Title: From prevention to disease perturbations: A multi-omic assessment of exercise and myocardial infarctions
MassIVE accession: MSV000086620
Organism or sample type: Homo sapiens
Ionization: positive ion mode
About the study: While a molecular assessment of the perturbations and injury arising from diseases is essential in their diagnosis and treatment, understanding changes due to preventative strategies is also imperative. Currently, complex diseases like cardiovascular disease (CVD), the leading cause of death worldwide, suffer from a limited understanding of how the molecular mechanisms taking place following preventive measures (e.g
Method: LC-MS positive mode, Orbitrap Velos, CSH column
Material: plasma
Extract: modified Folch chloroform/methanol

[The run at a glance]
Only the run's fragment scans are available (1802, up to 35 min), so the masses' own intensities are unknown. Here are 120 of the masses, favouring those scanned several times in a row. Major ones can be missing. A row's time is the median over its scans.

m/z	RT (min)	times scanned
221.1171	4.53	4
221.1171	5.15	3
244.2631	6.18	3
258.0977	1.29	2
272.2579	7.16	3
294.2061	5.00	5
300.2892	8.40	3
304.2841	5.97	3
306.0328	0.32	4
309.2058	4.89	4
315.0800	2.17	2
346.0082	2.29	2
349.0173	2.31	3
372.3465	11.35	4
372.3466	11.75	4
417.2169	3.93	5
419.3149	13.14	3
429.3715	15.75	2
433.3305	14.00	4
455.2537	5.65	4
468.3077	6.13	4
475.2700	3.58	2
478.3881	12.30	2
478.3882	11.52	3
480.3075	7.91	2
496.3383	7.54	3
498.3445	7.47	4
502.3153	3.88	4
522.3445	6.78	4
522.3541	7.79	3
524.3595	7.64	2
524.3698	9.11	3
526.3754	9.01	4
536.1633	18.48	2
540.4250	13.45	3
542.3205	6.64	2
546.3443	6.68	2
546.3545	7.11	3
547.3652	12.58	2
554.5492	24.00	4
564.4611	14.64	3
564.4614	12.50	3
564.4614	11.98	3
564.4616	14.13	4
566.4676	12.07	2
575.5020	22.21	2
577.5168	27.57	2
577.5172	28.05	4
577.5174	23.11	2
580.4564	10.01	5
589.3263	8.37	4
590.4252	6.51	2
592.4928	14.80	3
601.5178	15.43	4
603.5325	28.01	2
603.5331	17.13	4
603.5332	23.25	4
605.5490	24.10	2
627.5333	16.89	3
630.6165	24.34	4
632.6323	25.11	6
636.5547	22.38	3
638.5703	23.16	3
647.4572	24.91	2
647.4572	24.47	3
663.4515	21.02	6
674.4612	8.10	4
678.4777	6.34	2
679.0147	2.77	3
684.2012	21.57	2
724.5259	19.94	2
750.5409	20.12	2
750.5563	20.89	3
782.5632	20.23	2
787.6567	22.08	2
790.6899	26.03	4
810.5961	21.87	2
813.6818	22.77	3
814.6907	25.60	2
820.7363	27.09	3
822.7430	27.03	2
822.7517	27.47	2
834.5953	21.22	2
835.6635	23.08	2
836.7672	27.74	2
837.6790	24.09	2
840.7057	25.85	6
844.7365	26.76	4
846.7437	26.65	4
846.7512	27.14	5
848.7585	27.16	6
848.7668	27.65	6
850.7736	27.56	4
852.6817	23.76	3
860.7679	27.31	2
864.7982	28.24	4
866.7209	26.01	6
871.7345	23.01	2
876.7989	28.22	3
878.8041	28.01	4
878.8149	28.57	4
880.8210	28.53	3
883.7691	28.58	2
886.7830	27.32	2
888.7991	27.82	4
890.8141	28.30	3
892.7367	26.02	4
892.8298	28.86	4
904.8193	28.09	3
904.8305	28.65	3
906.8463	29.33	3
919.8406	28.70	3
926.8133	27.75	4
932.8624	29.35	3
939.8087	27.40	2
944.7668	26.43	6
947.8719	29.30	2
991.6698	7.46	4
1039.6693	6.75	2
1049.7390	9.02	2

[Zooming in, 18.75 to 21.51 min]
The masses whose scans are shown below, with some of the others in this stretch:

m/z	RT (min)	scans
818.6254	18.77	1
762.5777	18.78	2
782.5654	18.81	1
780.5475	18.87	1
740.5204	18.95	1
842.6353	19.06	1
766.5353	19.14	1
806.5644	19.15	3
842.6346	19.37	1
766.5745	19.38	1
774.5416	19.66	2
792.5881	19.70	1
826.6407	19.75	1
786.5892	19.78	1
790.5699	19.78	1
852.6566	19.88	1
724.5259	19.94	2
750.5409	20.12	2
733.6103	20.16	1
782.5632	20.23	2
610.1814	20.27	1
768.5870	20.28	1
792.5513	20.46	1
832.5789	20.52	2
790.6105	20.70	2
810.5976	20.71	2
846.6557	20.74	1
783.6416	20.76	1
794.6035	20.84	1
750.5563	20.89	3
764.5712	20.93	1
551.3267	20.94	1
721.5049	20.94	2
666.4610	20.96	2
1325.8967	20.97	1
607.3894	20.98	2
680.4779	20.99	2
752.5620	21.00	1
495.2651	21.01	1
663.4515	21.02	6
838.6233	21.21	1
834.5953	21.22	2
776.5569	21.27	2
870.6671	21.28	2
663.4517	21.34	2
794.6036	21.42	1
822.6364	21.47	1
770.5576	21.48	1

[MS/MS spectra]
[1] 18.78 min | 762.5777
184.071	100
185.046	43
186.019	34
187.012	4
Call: Tentative composition C45H81NO6P+. Some main peaks are unassigned, so the spectrum may be mixed.

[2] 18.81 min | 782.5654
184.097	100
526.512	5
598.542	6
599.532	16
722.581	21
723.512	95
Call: Tentative composition C42H82NNaO8P+.
Annotated peaks:
m/z 184.097 C9H14NO3+
m/z 598.542 C36H72NO5+ (loss of C6H10NaO3P)

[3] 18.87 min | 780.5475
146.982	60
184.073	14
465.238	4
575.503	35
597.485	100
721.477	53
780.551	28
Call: Ion C42H80NNaO8P+, likely [M+Na]+ of C42H80NO8P; structure open. Class: Glycerophospholipids.
Annotated peaks:
m/z 146.982 C2H5NaO4P+
m/z 575.503 C37H67O4+
m/z 721.477 C39H71NaO8P+ (loss of C3H9N)
m/z 780.551 C42H80NNaO8P+ (precursor)

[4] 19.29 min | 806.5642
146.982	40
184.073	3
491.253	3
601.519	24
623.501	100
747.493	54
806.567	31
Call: Likely the lipid PC 36:3 (C44H82NO8P, [M+Na]+).
Annotated peaks:
m/z 146.982 C2H5NaO4P+
m/z 601.519 C39H69O4+
m/z 747.493 C41H73NaO8P+ (loss of C3H9N)
m/z 806.567 C44H82NNaO8P+ (precursor)

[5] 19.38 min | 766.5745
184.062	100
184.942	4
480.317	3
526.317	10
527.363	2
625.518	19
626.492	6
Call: Tentative composition C44H81NO7P+. A better scan would help confirm this.

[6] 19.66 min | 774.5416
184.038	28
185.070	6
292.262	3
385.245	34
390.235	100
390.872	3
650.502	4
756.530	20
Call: A weak lead: PE 40:6, C45H78NO8P, [M+H-H2O]+. A better scan would help confirm this.
Annotated peaks:
m/z 756.530 C45H75NO6P+ (loss of H2O)

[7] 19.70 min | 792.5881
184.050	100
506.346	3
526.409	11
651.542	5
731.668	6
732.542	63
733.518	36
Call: Tentative composition C46H83NO7P+. Class: Glycerophospholipids.
Annotated peaks:
m/z 732.542 C44H77O6P+•
m/z 733.518 C43H74O7P+ (loss of C3H9N)

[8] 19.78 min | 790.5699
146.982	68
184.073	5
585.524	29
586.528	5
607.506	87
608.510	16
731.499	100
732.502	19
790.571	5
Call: Ion C44H82NNaO7P+, likely [M+Na]+ of C44H82NO7P; structure open. Class: Glycerophospholipids.
Annotated peaks:
m/z 146.982 C2H5NaO4P+
m/z 585.524 C39H69O3+
m/z 731.499 C41H73NaO7P+ (loss of C3H9N)
m/z 790.571 C44H82NNaO7P+ (precursor)

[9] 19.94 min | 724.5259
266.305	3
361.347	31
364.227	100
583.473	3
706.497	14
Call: A weak lead: PE 36:3, C41H76NO8P, [M+H-H2O]+.
Annotated peaks:
m/z 361.347 C25H45O+
m/z 364.227 C24H30NO2+

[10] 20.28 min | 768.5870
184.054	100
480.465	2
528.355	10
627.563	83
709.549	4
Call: Tentative composition C44H83NO7P+. A better scan would help confirm this. Some main peaks are unassigned, so the spectrum may be mixed.

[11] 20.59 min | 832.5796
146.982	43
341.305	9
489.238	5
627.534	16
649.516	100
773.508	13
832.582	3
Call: A weak lead: PC 38:4, C46H84NO8P, [M+Na]+.
Annotated peaks:
m/z 146.982 C2H5NaO4P+
m/z 341.305 C21H41O3+
m/z 489.238 C25H39NaO6P+
m/z 773.508 C43H75NaO8P+ (loss of C3H9N)
m/z 832.582 C46H84NNaO8P+ (precursor)

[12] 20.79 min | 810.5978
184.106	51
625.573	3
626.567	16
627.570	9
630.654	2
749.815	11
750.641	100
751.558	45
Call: Tentative composition C46H85NO8P+. Some main peaks are unassigned, so the spectrum may be mixed.

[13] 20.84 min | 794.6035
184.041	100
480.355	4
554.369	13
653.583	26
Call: Composition C46H85NO7P+; not identified further. A better scan would help confirm this.

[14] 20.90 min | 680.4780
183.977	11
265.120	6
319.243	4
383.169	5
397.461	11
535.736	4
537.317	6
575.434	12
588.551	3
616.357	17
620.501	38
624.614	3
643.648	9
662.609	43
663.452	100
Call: Tentative composition C42H67NO4P+. Another ion of the same compound would help confirm this.

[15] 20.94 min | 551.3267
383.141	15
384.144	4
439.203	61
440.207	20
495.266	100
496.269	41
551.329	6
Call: Ion C34H48O4P+, likely [M+H]+ of C34H47O4P; structure open.
Annotated peaks:
m/z 383.141 C22H24O4P+ (loss of C12H24)
m/z 439.203 C26H32O4P+ (loss of C8H16)
m/z 495.266 C30H40O4P+ (loss of C4H8)
m/z 551.329 C34H48O4P+ (precursor)
Possible structures for C34H47O4P [M+H]+ (probability):
bis(2,4-ditert-butylphenyl) phenyl phosphate, CC(C)(C)c1ccc(OP(=O)(Oc2ccccc2)Oc2ccc(C(C)(C)C)cc2C(C)(C)C)c(C(C)(C)C)c1: 0.28
CC(C)(C)c1ccc(OP(=O)(Oc2ccc(C(C)(C)C)cc2)Oc2ccc(C(C)(C)C)cc2C(C)(C)C)cc1 (in silico): 0.03
something else: 0.69

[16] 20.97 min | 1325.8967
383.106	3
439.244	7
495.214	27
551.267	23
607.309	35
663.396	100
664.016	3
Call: Composition C84H127O8P2+; not identified further. Another ion of the same compound would help confirm this. Some main peaks are unassigned, so the spectrum may be mixed.

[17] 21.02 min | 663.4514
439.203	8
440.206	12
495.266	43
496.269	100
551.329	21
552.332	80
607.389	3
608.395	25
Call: Likely Tris(2,4-di-tert-butylphenyl)phosphate, CC(C)(C)c1ccc(OP(=O)(Oc2ccc(C(C)(C)C)cc2C(C)(C)C)Oc2ccc(C(C)(C)C)cc2C(C)(C)C)c(C(C)(C)C)c1 (C42H63O4P, [M+H]+).

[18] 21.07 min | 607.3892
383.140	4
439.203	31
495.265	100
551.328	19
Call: Ion C38H56O4P+, likely [M+H]+ of C38H55O4P; structure open. Class: Organic phosphoric acids and derivatives.
Annotated peaks:
m/z 383.140 C22H24O4P+
m/z 439.203 C26H32O4P+ (loss of C12H24)
m/z 495.265 C30H40O4P+ (loss of C8H16)
m/z 551.328 C34H48O4P+ (loss of C4H8)
Possible structures for C38H55O4P [M+H]+ (probability):
CC(C)(C)c1ccc(OP(=O)(Oc2ccc(C(C)(C)C)cc2C(C)(C)C)Oc2ccc(C(C)(C)C)cc2C(C)(C)C)cc1 (in silico): 0.16
(2-tert-butylphenyl) bis(2,4-ditert-butylphenyl) phosphate, CC(C)(C)c1ccc(OP(=O)(Oc2ccccc2C(C)(C)C)Oc2ccc(C(C)(C)C)cc2C(C)(C)C)c(C(C)(C)C)c1: 0.04
something else: 0.80

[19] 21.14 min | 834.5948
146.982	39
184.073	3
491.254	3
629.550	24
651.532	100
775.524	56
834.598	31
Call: Tentative composition C46H86NNaO8P+. Class: Glycerophospholipids.
Annotated peaks:
m/z 146.982 C2H5NaO4P+
m/z 629.550 C41H73O4+
m/z 775.524 C43H77NaO8P+ (loss of C3H9N)
m/z 834.598 C46H86NNaO8P+ (precursor)

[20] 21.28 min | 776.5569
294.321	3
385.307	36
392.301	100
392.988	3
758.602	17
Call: Tentative composition C45H79NO7P+. A better scan would help confirm this.

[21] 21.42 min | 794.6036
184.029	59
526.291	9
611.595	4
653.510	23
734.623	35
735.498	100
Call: Tentative composition C46H85NO7P+.

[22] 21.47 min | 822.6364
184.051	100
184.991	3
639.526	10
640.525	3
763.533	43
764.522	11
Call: Likely the lipid PC O-40:5 (C48H88NO7P, [M+H]+). A better scan would help confirm this.

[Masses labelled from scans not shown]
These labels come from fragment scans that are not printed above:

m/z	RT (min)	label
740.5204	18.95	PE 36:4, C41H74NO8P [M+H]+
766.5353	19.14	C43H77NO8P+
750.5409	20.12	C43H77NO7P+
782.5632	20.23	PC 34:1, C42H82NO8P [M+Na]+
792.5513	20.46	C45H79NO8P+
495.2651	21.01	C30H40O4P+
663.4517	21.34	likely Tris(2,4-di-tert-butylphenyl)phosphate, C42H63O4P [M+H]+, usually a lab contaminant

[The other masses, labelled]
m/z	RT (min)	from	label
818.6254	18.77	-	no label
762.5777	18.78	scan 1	tentatively C45H81NO6P+ (the spectrum may be mixed)
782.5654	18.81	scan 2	tentatively C42H82NNaO8P+
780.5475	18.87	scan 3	probably C42H80NO8P [M+Na]+
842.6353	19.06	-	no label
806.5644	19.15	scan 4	likely PC 36:3, C44H82NO8P [M+Na]+
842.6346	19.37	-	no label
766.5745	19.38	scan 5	tentatively C44H81NO7P+
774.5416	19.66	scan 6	tentatively PE 40:6, C45H78NO8P [M+H-H2O]+
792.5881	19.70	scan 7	tentatively C46H83NO7P+
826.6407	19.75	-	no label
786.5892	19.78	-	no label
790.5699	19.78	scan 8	probably C44H82NO7P [M+Na]+
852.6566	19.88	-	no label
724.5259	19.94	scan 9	tentatively PE 36:3, C41H76NO8P [M+H-H2O]+
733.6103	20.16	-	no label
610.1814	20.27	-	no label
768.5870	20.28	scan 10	tentatively C44H83NO7P+ (the spectrum may be mixed)
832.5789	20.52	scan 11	tentatively PC 38:4, C46H84NO8P [M+Na]+
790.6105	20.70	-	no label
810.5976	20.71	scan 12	tentatively C46H85NO8P+ (the spectrum may be mixed)
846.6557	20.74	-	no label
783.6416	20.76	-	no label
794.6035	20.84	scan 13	probably C46H85NO7P+
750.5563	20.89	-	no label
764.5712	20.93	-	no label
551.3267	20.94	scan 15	probably C34H47O4P [M+H]+
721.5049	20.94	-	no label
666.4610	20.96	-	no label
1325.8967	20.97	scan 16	probably C84H127O8P2+ (the spectrum may be mixed)
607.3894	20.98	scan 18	probably C38H55O4P [M+H]+
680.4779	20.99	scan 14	tentatively C42H67NO4P+
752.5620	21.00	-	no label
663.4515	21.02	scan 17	likely Tris(2,4-di-tert-butylphenyl)phosphate, C42H63O4P [M+H]+, usually a lab contaminant
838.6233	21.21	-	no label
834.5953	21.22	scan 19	tentatively C46H86NNaO8P+
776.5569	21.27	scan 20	tentatively C45H79NO7P+
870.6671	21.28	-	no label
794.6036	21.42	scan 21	tentatively C46H85NO7P+
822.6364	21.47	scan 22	likely PC O-40:5, C48H88NO7P [M+H]+
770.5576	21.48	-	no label